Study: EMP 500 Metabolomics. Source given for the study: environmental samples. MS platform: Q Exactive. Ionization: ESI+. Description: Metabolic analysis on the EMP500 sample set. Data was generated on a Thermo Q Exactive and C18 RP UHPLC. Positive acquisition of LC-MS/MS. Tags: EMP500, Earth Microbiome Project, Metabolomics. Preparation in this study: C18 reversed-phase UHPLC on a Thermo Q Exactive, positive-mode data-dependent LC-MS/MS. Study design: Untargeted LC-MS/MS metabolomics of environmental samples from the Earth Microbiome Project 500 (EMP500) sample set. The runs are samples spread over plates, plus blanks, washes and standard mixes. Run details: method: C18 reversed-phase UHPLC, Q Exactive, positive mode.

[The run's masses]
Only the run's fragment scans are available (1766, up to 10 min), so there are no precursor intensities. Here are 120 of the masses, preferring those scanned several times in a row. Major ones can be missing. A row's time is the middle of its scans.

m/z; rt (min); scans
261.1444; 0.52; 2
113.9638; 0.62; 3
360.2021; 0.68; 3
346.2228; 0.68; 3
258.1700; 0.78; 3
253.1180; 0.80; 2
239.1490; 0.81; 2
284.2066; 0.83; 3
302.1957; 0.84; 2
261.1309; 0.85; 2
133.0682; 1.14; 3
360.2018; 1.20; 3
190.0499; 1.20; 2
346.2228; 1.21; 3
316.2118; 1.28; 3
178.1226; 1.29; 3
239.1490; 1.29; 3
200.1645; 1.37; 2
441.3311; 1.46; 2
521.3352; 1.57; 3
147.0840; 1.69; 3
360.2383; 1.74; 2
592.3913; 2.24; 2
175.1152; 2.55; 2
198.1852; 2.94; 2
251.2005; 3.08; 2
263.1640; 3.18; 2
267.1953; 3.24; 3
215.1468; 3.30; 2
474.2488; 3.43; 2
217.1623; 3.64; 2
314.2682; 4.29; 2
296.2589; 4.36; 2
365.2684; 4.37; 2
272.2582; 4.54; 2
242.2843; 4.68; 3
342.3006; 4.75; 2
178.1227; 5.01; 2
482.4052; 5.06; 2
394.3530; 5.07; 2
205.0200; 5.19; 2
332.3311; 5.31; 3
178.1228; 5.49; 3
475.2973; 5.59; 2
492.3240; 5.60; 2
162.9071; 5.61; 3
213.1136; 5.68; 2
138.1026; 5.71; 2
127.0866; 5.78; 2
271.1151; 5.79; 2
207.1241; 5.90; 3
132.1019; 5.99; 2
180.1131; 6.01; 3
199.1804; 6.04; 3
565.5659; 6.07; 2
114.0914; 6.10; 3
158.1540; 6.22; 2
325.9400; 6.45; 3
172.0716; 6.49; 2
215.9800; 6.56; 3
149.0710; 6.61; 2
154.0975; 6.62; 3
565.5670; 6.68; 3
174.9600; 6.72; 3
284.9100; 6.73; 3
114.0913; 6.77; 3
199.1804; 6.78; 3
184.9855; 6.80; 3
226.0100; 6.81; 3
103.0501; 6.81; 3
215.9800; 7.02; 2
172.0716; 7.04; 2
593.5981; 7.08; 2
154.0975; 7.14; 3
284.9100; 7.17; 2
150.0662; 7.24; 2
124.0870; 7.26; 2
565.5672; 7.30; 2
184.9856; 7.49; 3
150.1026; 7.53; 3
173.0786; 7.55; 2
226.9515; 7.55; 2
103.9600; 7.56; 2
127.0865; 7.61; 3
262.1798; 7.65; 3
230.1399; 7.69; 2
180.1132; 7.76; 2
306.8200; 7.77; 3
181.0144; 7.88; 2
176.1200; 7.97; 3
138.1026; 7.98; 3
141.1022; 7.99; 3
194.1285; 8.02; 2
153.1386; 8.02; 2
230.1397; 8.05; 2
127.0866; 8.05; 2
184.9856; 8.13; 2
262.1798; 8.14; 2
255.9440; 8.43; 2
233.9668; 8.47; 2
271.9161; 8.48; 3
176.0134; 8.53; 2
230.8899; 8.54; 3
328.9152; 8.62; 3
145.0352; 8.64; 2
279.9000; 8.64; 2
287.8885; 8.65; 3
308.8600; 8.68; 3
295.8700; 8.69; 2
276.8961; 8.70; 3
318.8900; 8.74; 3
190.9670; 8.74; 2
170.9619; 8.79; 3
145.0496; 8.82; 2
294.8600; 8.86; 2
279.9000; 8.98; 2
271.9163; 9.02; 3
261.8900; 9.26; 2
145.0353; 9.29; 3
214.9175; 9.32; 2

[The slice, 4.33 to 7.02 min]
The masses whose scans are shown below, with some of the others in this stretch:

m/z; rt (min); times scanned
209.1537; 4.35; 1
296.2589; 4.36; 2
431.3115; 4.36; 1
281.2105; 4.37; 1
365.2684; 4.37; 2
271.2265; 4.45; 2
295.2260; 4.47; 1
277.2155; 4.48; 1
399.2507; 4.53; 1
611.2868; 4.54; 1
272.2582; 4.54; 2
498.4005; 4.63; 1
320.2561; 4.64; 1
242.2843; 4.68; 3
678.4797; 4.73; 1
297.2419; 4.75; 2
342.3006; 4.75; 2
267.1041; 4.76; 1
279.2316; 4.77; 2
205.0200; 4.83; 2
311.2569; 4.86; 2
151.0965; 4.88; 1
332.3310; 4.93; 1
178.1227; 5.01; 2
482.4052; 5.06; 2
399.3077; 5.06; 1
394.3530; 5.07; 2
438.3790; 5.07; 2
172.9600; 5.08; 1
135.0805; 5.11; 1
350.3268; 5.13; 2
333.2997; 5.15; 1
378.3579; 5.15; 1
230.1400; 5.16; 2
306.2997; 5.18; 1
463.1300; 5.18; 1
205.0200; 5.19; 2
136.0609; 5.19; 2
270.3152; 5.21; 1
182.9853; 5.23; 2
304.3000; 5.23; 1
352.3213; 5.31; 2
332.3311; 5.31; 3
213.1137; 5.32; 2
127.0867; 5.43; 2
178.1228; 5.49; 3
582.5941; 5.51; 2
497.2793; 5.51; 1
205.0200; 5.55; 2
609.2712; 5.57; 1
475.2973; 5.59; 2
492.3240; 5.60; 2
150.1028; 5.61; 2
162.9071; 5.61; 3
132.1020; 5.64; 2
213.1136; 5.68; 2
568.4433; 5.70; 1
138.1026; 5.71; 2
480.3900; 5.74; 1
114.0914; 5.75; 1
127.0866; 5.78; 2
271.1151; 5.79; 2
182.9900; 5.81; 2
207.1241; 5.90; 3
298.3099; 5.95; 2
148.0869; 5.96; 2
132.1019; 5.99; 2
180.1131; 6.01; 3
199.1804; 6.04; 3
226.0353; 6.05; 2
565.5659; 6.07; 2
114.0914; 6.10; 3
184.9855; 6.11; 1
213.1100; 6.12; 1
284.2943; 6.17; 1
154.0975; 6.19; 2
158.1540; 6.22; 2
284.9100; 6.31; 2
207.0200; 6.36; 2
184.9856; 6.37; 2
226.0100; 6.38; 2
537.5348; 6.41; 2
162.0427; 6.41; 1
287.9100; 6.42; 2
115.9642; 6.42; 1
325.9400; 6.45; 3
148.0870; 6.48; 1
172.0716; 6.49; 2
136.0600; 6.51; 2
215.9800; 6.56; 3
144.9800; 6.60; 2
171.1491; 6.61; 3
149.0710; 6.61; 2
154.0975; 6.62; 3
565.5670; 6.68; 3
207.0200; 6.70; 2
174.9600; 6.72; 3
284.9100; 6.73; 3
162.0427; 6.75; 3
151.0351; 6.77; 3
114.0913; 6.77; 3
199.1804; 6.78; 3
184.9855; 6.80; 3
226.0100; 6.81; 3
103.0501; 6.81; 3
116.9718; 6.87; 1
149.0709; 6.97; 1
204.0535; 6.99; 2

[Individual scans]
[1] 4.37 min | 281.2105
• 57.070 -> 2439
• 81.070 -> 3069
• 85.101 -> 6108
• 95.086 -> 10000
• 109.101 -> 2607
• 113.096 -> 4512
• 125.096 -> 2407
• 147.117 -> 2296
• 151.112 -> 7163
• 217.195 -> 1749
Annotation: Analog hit: FA 18:2;O | [M+H-H2O]+ | delta +1.9793 | +O -CH2. That gives C17H29O3+. The formula is firmer than the structure.
Fragment ions:
  57.070 = C4H9+
  81.070 = C6H9+
  85.101 = C6H13+ (loss of C11H16O3)
  95.086 = C7H11+ (loss of C10H18O3)
  109.101 = C8H13+ (loss of C9H16O3)
  113.096 = C7H13O+ (loss of C10H16O2)
  125.096 = C8H13O+ (loss of C9H16O2)
  147.117 = C11H15+ (loss of C6H14O3)
  151.112 = C10H15O+ (loss of C7H14O2)

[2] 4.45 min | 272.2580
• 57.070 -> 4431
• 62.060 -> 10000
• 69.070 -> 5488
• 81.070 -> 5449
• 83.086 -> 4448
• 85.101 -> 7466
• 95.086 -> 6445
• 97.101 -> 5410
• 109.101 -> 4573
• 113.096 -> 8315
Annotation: [M+H]+ of NAE 14:0, C16H33NO2 (rule-based lipid annotation).
Fragment ions:
  57.070 = C4H9+
  62.060 = C2H8NO+
  69.070 = C5H9+
  81.070 = C6H9+
  83.086 = C6H11+ (loss of C10H23NO2)
  85.101 = C6H13+ (loss of C10H21NO2)
  95.086 = C7H11+
  97.101 = C7H13+ (loss of C9H21NO2)
  109.101 = C8H13+
  113.096 = C7H13O+ (loss of C9H21NO)

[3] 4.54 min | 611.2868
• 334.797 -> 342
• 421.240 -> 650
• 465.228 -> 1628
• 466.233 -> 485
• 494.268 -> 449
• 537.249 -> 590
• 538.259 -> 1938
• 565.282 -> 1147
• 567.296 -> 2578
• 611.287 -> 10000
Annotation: Ion C35H39N4O6+, likely [M+H]+ of C35H38N4O6; structure open. Estimated probability 0.93. Class: Tetrapyrroles and derivatives.
Structure candidates for C35H38N4O6 [M+H]+, most likely first:
  CCC1c2cc3[nH]c4c(c3C)C(=O)C(C(=O)O)c4c3nc(cc4[nH]c(cc(n2)C1C)c(C(C)=O)c4C)C(C)C3CCC(=O)OC (13%)
  C=Cc1c(C)c2cc3nc(c(CC(=O)O)c4[nH]c(c(C)c5nc(cc1[nH]2)C(C)=C5CC)c(C)c4C(=O)O)C(CCC(=O)O)C3C (7%)
  C=Cc1c(C)c2cc3nc(c(CC(=O)OC)c4nc(cc5[nH]c(cc1[nH]2)c(C)c5CC)C(C)=C4C(=O)O)C(CCC(=O)O)C3C (5%)
  C=CC1=C(C)c2cc3nc(c(CC(=O)O)c4[nH]c(cc5[nH]c(cc1n2)c(C)c5CC)c(C)c4C(=O)O)C(CCC(=O)O)C3CC (4%)
  CCC1=C(C)C2=NC1=CC1=NC(=C(CC(=O)O)C3=NC(=CC4=NC(=C2)C(CC)=C4C)C(C)C3CCC(=O)OC)C(C(=O)O)=C1C (in silico) (3%)
  other (68%)
Fragment ions:
  537.249 = C32H33N4O4+ (loss of C3H6O2)
  538.259 = C34H36NO5+ (loss of CH3N3O)
  565.282 = C34H37N4O4+ (loss of CH2O2)
  567.296 = C34H39N4O4+ (loss of CO2)
  611.287 = C35H39N4O6+ precursor

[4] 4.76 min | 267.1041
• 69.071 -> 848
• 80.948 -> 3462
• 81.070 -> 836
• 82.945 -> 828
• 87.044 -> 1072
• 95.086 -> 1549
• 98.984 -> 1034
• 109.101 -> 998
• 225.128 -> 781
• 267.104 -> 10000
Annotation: Low-mass fragments fit 109.101 C8H13+, 95.086 C7H11+, 87.044 C4H7O2+, 81.070 C6H9+, 69.071 C5H9+.

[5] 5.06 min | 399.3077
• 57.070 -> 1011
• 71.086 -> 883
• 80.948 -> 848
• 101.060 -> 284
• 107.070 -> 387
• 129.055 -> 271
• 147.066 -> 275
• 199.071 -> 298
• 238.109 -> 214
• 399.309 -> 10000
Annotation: Tentatively 2-[2-[2-(2-tridecoxyethoxy)ethoxy]ethoxy]ethanol, CCCCCCCCCCCCCOCCOCCOCCOCCO or a related isomer (C21H44O5, [M+Na]+). Another ion of the same compound would help confirm this. Estimated probability 0.52.
Fragment ions:
  57.070 = C4H9+
  71.086 = C5H11+
  101.060 = C5H9O2+
  107.070 = C4H11O3+
  129.055 = C6H9O3+
  147.066 = C6H11O4+
  399.309 = C21H44NaO5+ precursor

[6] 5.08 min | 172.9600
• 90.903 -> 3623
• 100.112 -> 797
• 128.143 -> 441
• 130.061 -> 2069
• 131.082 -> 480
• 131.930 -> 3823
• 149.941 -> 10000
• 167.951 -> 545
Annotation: Likely inorganic or metal-containing ion. Estimated probability 0.80.

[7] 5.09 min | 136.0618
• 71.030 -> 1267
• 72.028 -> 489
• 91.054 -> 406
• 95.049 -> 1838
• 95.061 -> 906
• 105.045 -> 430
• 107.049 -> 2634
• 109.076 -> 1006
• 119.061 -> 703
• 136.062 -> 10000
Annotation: Ion formula probably C5H6N5+.

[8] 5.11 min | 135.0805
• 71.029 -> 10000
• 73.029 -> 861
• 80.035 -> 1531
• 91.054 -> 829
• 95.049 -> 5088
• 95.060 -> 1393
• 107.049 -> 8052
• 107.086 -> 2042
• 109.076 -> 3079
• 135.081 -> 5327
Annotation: The ion is C9H11O+.

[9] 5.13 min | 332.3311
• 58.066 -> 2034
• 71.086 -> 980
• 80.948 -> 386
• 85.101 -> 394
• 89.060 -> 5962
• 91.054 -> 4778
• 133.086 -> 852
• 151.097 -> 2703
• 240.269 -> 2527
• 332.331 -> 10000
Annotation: [M]+ of C23H42N: Benzyl-dimethyl-tetradecylammonium, CCCCCCCCCCCCCC[N+](C)(C)Cc1ccccc1, or an isomer much like it. Estimated probability 0.93.
Fragment ions:
  58.066 = C3H8N+
  71.086 = C5H11+
  85.101 = C6H13+
  91.054 = C7H7+
  240.269 = C16H34N+ (loss of C7H8)
  332.331 = C23H42N+ precursor

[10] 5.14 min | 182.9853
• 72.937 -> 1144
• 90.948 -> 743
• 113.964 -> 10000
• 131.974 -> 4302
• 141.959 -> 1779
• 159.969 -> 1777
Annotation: Likely inorganic or metal-containing ion. Estimated probability 0.80.

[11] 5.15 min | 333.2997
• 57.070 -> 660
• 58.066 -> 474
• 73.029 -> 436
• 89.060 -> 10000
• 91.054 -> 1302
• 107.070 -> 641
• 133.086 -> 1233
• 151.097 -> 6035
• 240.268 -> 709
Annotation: Tentatively 2-[2-(2-tridecoxyethoxy)ethoxy]ethanol, CCCCCCCCCCCCCOCCOCCOCCO or a related isomer (C19H40O4, [M+H]+). Estimated probability 0.61.
Fragment ions:
  57.070 = C4H9+
  73.029 = C3H5O2+
  91.054 = C7H7+
  107.070 = C4H11O3+
  151.097 = C6H15O4+ (loss of C13H26)

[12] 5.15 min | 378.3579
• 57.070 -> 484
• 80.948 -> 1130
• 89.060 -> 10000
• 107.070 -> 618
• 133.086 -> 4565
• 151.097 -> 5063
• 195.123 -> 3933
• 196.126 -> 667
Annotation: Ion formula probably C21H48NO4+. Estimated probability 0.62.
Structure candidates for C21H44O4 [M+NH4]+, most likely first:
  2-[2-(2-pentadecoxyethoxy)ethoxy]ethanol, CCCCCCCCCCCCCCCOCCOCCOCCO (47%)
  other (53%)
Fragment ions:
  57.070 = C4H9+
  107.070 = C4H11O3+
  151.097 = C6H15O4+

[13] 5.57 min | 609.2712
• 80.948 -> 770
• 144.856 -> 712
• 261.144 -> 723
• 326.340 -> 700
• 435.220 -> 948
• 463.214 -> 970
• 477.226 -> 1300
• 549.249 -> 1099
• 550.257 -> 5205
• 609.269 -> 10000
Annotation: Ion formula probably C35H37N4O6+.

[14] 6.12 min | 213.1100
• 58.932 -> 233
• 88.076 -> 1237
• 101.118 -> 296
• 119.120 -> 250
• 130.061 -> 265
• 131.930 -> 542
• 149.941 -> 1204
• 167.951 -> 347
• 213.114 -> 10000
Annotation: Likely inorganic or metal-containing ion. Estimated probability 0.80.

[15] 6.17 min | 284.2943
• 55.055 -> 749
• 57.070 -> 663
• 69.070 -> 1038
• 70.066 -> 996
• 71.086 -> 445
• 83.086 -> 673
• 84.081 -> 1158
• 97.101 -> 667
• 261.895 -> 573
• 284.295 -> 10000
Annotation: The ion is C18H38NO+. May be an in-source fragment. Estimated probability 1.00.
Fragment ions:
  55.055 = C4H7+
  57.070 = C4H9+
  69.070 = C5H9+
  70.066 = C4H8N+
  71.086 = C5H11+
  83.086 = C6H11+
  84.081 = C5H10N+
  97.101 = C7H13+ (loss of C11H25NO)
  284.295 = C18H38NO+ precursor

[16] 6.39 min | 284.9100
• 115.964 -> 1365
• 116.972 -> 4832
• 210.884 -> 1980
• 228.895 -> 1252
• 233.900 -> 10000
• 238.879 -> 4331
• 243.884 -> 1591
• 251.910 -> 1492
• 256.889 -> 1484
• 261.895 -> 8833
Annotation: Likely inorganic or metal-containing ion. Estimated probability 0.80.

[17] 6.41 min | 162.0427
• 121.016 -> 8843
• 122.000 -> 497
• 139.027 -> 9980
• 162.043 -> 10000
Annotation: Probably not a sample metabolite as such: calcium adduct ion, CaC2H10N4O2+. Estimated probability 0.67.

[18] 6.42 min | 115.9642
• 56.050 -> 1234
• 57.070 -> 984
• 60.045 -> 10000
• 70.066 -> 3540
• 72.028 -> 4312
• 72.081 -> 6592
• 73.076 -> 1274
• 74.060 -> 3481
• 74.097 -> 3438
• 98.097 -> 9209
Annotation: No annotation.

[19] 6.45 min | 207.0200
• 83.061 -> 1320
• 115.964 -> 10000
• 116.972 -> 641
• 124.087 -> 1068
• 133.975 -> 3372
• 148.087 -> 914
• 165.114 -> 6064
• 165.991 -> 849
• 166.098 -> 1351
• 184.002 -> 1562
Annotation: No annotation.

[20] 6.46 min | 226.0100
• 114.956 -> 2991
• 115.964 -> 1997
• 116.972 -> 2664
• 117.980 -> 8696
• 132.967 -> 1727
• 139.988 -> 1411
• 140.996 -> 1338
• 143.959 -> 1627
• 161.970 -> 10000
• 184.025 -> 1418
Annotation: Likely inorganic or metal-containing ion. Estimated probability 0.80.

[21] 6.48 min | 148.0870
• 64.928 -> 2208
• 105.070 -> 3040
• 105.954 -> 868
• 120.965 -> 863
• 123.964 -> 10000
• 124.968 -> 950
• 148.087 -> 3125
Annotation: The ion is C8H10N3+. A better scan would help confirm this. Some main peaks are unassigned, so the spectrum may be mixed.

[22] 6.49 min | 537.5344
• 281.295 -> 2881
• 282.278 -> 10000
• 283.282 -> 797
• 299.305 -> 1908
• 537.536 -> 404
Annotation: Tentatively N-[2-(hexadecanoylamino)ethyl]hexadecanamide, CCCCCCCCCCCCCCCC(=O)NCCNC(=O)CCCCCCCCCCCCCCC or a related isomer (C34H68N2O2, [M+H]+). Estimated probability 0.68. Class: Fatty Acyls.
Fragment ions:
  281.295 = C18H37N2+
  282.278 = C18H36NO+
  299.305 = C18H39N2O+
  537.536 = C34H69N2O2+ precursor

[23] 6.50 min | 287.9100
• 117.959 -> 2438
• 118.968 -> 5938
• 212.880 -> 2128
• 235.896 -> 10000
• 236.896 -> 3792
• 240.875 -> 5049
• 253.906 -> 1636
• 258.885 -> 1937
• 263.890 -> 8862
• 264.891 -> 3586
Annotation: Likely inorganic or metal-containing ion. Estimated probability 0.80.

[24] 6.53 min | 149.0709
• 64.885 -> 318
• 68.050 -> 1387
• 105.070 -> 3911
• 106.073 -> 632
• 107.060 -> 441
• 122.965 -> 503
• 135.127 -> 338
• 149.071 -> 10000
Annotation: The ion is C8H9N2O+.

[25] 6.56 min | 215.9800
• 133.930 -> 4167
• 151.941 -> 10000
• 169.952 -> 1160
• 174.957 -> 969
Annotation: Likely inorganic or metal-containing ion. Estimated probability 0.80.

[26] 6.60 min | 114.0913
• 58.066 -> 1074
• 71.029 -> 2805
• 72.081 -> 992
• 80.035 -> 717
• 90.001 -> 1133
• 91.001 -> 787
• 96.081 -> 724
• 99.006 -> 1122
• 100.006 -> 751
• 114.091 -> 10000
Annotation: The ion is C6H12NO+.

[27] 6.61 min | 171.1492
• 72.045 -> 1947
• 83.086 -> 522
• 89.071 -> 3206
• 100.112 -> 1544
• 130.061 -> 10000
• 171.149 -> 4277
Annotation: Ion C9H19N2O+, likely [M+H]+ of C9H18N2O; structure open.

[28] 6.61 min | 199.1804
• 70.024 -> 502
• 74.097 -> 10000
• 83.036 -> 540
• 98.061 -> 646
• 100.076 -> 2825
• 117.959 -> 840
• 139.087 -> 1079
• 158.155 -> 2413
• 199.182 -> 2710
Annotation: Ion C11H23N2O+, likely [M+H]+ of C11H22N2O; structure open. Estimated probability 0.83.
Structure candidates for C11H22N2O [M+H]+, most likely first:
  3-cyclohexyl-1,1-diethylurea, CCN(CC)C(=O)NC1CCCCC1 (36%)
  other (64%)
Fragment ions:
  74.097 = C4H12N+ (loss of C7H11NO)
  98.061 = C5H8NO+ (loss of C6H15N)
  100.076 = C5H10NO+ (loss of C6H13N)
  158.155 = C9H20NO+ (loss of C2H3N)
  199.182 = C11H23N2O+ precursor

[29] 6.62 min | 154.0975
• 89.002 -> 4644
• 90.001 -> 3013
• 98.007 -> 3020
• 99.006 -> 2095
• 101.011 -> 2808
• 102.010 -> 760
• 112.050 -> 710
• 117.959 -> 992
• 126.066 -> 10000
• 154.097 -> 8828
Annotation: Ion C7H12N3O+, likely [M+H]+ of C7H11N3O; structure open.

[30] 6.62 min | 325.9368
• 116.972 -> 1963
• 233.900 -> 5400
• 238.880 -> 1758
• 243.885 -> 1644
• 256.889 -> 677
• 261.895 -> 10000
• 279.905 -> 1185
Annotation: Likely inorganic or metal-containing ion. Estimated probability 0.80.

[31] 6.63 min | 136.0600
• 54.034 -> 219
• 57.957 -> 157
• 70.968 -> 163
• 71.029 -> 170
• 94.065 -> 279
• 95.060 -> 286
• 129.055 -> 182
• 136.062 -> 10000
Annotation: Ion formula probably C4H10NO4+. A better scan would help confirm this.

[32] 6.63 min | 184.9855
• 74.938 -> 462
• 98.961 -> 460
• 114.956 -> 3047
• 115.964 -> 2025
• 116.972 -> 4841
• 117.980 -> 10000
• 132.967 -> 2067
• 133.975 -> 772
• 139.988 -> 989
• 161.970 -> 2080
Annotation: Likely inorganic or metal-containing ion. Estimated probability 0.80.

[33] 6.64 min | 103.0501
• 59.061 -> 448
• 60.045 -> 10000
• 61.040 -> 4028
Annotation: [M+H]+ of C3H6N2O2, probably Acetylurea, CC(=O)NC(N)=O. Estimated probability 0.80.
Structure candidates for C3H6N2O2 [M+H]+, most likely first:
  Acetylurea, CC(=O)NC(N)=O (80%)
  other (20%)
Fragment ions:
  59.061 = C2H7N2+ (loss of CO2)
  60.045 = C2H6NO+ (loss of HNCO)

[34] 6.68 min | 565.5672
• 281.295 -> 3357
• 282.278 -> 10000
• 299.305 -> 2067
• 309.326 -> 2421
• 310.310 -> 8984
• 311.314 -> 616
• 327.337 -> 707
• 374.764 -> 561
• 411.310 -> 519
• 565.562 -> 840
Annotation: [M+H]+ of C36H72N2O2; probably N-[2-(hexadecanoylamino)ethyl]octadecanamide, CCCCCCCCCCCCCCCCCC(=O)NCCNC(=O)CCCCCCCCCCCCCCC or a near isomer. Estimated probability 0.73. Class: Fatty Acyls.
Fragment ions:
  281.295 = C18H37N2+
  282.278 = C18H36NO+
  299.305 = C18H39N2O+
  309.326 = C20H41N2+
  310.310 = C20H40NO+
  327.337 = C20H43N2O+
  565.562 = C36H73N2O2+ precursor

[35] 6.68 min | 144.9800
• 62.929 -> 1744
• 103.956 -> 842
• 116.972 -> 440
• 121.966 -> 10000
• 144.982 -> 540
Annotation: Likely inorganic or metal-containing ion. A better scan would help confirm this. Estimated probability 0.75.

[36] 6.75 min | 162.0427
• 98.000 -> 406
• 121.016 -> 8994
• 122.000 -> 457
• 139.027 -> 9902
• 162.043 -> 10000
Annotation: Probably not a sample metabolite as such: calcium adduct ion, CaC2H10N4O2+. Estimated probability 0.67.

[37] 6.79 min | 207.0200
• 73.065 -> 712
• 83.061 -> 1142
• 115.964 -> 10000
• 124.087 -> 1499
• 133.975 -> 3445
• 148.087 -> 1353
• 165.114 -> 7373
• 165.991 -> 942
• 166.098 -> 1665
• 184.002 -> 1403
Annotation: Unknown.

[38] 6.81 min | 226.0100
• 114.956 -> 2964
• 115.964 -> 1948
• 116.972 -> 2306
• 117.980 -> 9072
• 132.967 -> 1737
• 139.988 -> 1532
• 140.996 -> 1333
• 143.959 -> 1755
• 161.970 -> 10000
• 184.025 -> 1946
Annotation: Likely inorganic or metal-containing ion. Estimated probability 0.80.

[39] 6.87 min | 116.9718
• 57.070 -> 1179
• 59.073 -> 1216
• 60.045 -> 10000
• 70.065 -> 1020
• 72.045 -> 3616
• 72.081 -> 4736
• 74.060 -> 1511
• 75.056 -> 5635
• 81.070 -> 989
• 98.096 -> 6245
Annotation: No annotation.

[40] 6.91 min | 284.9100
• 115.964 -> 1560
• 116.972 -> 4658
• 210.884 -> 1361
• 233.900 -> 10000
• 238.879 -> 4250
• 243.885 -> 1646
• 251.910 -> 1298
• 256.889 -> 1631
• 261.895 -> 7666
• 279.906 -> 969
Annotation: Likely inorganic or metal-containing ion. Estimated probability 0.80.

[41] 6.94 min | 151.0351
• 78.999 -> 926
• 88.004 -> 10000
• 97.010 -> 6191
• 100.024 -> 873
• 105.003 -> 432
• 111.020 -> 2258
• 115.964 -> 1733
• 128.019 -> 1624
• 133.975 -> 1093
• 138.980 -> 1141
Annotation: Probably not a sample metabolite as such: magnesium adduct ion, MgC5H7N2O2+. A better scan would help confirm this. Estimated probability 0.80.

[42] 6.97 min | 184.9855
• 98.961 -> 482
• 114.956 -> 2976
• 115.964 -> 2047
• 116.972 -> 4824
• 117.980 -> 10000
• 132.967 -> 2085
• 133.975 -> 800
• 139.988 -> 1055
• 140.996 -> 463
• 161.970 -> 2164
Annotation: Likely inorganic or metal-containing ion. Estimated probability 0.80.

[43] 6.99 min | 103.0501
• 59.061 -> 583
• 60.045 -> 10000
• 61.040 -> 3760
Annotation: [M+H]+ of C3H6N2O2, probably Acetylurea, CC(=O)NC(N)=O. Estimated probability 0.80.
Structure candidates for C3H6N2O2 [M+H]+, most likely first:
  Acetylurea, CC(=O)NC(N)=O (80%)
  other (20%)
Fragment ions:
  59.061 = C2H7N2+ (loss of CO2)
  60.045 = C2H6NO+ (loss of HNCO)

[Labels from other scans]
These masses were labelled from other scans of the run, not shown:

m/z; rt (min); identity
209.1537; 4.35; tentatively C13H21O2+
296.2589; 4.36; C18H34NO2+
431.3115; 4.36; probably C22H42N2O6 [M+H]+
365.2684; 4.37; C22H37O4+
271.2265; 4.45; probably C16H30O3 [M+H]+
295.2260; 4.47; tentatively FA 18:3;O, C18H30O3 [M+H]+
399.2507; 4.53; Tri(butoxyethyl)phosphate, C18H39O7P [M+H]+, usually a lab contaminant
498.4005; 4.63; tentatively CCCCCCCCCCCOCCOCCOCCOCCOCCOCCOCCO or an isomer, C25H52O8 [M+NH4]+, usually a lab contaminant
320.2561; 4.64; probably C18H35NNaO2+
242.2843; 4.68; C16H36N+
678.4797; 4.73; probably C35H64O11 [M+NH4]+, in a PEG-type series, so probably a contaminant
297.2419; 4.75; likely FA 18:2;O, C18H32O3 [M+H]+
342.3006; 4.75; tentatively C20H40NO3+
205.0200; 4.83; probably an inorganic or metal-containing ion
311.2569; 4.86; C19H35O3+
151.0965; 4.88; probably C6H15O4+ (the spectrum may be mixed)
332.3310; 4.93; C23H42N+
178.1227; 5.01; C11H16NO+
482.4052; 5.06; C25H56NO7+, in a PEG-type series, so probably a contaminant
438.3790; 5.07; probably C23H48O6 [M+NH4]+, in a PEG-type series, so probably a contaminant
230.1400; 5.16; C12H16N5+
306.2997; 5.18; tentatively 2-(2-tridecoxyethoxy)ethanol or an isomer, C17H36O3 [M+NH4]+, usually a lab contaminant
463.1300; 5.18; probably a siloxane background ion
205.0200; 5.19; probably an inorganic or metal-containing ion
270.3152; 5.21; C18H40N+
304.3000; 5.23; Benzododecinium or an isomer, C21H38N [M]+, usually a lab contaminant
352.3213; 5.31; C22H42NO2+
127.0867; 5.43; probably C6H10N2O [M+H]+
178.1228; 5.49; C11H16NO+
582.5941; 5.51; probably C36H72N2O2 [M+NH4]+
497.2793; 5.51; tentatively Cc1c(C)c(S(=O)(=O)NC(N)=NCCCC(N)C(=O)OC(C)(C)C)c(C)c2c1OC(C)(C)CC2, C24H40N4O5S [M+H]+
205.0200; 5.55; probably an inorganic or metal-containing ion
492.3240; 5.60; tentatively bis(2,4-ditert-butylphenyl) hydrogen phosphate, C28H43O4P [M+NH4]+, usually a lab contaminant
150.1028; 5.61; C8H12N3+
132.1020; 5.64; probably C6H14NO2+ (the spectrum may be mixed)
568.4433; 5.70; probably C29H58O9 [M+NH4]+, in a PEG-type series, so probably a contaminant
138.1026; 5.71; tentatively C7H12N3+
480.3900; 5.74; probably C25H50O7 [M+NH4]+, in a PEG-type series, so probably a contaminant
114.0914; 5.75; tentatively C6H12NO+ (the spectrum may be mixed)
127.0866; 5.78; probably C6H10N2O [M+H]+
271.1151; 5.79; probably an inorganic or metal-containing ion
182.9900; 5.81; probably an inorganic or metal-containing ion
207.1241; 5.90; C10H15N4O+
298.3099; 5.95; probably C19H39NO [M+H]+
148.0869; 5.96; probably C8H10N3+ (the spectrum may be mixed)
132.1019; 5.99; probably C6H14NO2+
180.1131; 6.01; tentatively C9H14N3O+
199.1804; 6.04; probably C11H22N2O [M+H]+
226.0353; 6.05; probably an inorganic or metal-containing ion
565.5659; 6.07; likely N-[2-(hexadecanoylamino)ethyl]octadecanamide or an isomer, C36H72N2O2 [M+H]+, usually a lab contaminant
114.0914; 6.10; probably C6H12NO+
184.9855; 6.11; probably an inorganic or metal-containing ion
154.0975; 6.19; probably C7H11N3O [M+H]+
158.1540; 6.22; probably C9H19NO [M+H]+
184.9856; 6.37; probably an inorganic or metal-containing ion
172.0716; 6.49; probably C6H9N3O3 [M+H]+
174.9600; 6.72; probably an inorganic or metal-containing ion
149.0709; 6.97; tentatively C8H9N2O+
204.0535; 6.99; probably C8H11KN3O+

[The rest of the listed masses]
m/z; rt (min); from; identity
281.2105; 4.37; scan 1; C17H29O3+
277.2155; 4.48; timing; probably [M+H-H2O]+ of the molecule that gives 295.2260 (tentatively FA 18:3;O)
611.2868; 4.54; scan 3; probably C35H38N4O6 [M+H]+
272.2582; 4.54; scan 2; NAE 14:0, C16H33NO2 [M+H]+
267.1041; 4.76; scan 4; not assigned
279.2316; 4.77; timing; probably [M+H-H2O]+ of the molecule that gives 297.2419 (likely FA 18:2;O)
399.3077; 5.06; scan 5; tentatively 2-[2-[2-(2-tridecoxyethoxy)ethoxy]ethoxy]ethanol or an isomer, C21H44O5 [M+Na]+, usually a lab contaminant
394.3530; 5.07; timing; probably [M+NH4]+ of the molecule that gives 399.3077 (C21H44O5), usually a lab contaminant
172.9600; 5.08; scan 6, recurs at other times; probably an inorganic or metal-containing ion (perhaps background, or a peak's tail)
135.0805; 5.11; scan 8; probably C9H11O+
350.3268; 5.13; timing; probably [M+NH4]+ of the molecule that gives 333.2997 (tentatively 2-[2-(2-tridecoxyethoxy)ethoxy]ethanol or an isomer), usually a lab contaminant
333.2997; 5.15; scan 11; tentatively 2-[2-(2-tridecoxyethoxy)ethoxy]ethanol or an isomer, C19H40O4 [M+H]+, usually a lab contaminant
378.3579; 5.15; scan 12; tentatively C21H48NO4+
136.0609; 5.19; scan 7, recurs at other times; tentatively C5H6N5+ (perhaps background, or a peak's tail)
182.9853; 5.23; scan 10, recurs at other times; probably an inorganic or metal-containing ion (perhaps background, or a peak's tail)
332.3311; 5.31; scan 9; Benzyl-dimethyl-tetradecylammonium or an isomer, C23H42N [M]+, usually a lab contaminant
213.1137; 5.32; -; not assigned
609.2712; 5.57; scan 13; tentatively C35H37N4O6+
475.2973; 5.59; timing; probably [M+H]+ of the molecule that gives 492.3240 (C28H43O4P), usually a lab contaminant
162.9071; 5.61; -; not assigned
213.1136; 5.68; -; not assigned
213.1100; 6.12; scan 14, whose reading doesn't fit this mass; not assigned
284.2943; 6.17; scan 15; C18H38NO+
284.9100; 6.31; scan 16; probably an inorganic or metal-containing ion
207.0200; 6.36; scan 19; not assigned
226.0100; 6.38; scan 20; probably an inorganic or metal-containing ion
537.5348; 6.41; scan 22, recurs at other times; tentatively N-[2-(hexadecanoylamino)ethyl]hexadecanamide or an isomer, C34H68N2O2 [M+H]+, usually a lab contaminant (perhaps background, or a peak's tail)
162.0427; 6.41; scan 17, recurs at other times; probably a calcium adduct ion (perhaps background, or a peak's tail)
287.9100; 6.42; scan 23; probably an inorganic or metal-containing ion
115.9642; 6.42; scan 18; not assigned
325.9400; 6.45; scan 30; probably an inorganic or metal-containing ion
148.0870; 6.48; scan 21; probably C8H10N3+ (the spectrum may be mixed)
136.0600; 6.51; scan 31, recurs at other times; tentatively C4H10NO4+ (perhaps background, or a peak's tail)
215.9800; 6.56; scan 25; probably an inorganic or metal-containing ion
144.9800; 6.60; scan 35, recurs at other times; probably an inorganic or metal-containing ion (perhaps background, or a peak's tail)
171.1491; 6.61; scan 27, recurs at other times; probably C9H18N2O [M+H]+ (perhaps background, or a peak's tail)
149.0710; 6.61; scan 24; probably C8H9N2O+
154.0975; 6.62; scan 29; probably C7H11N3O [M+H]+
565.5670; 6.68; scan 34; likely N-[2-(hexadecanoylamino)ethyl]octadecanamide or an isomer, C36H72N2O2 [M+H]+, usually a lab contaminant
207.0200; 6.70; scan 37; not assigned
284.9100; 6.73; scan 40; probably an inorganic or metal-containing ion
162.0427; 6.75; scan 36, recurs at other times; probably a calcium adduct ion (perhaps background, or a peak's tail)
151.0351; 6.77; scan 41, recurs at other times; probably a magnesium adduct ion (perhaps background, or a peak's tail)
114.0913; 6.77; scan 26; probably C6H12NO+
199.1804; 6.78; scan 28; probably C11H22N2O [M+H]+
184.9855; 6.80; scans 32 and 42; probably an inorganic or metal-containing ion
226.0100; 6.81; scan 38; probably an inorganic or metal-containing ion
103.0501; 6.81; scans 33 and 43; likely Acetylurea, C3H6N2O2 [M+H]+
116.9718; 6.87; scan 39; not assigned

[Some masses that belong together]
- At 4.47 min, 2 masses probably come from one molecule, tentatively FA 18:3;O (C18H30O3): 295.2260 [M+H]+ and 277.2155 [M+H-H2O]+.
- At 4.75 min, 2 masses probably come from one molecule, likely FA 18:2;O (C18H32O3): 297.2419 [M+H]+ and 279.2316 [M+H-H2O]+.
- At 5.06 min, 2 masses probably come from one molecule, tentatively 2-[2-[2-(2-tridecoxyethoxy)ethoxy]ethoxy]ethanol or an isomer (C21H44O5), usually a lab contaminant: 399.3077 [M+Na]+ and 394.3530 [M+NH4]+.
- At 5.15 min, 2 masses probably come from one molecule, tentatively 2-[2-(2-tridecoxyethoxy)ethoxy]ethanol or an isomer (C19H40O4), usually a lab contaminant: 333.2997 [M+H]+ and 350.3268 [M+NH4]+.
- At 5.60 min, 2 masses probably come from one molecule, tentatively bis(2,4-ditert-butylphenyl) hydrogen phosphate (C28H43O4P), usually a lab contaminant: 492.3240 [M+NH4]+ and 475.2973 [M+H]+.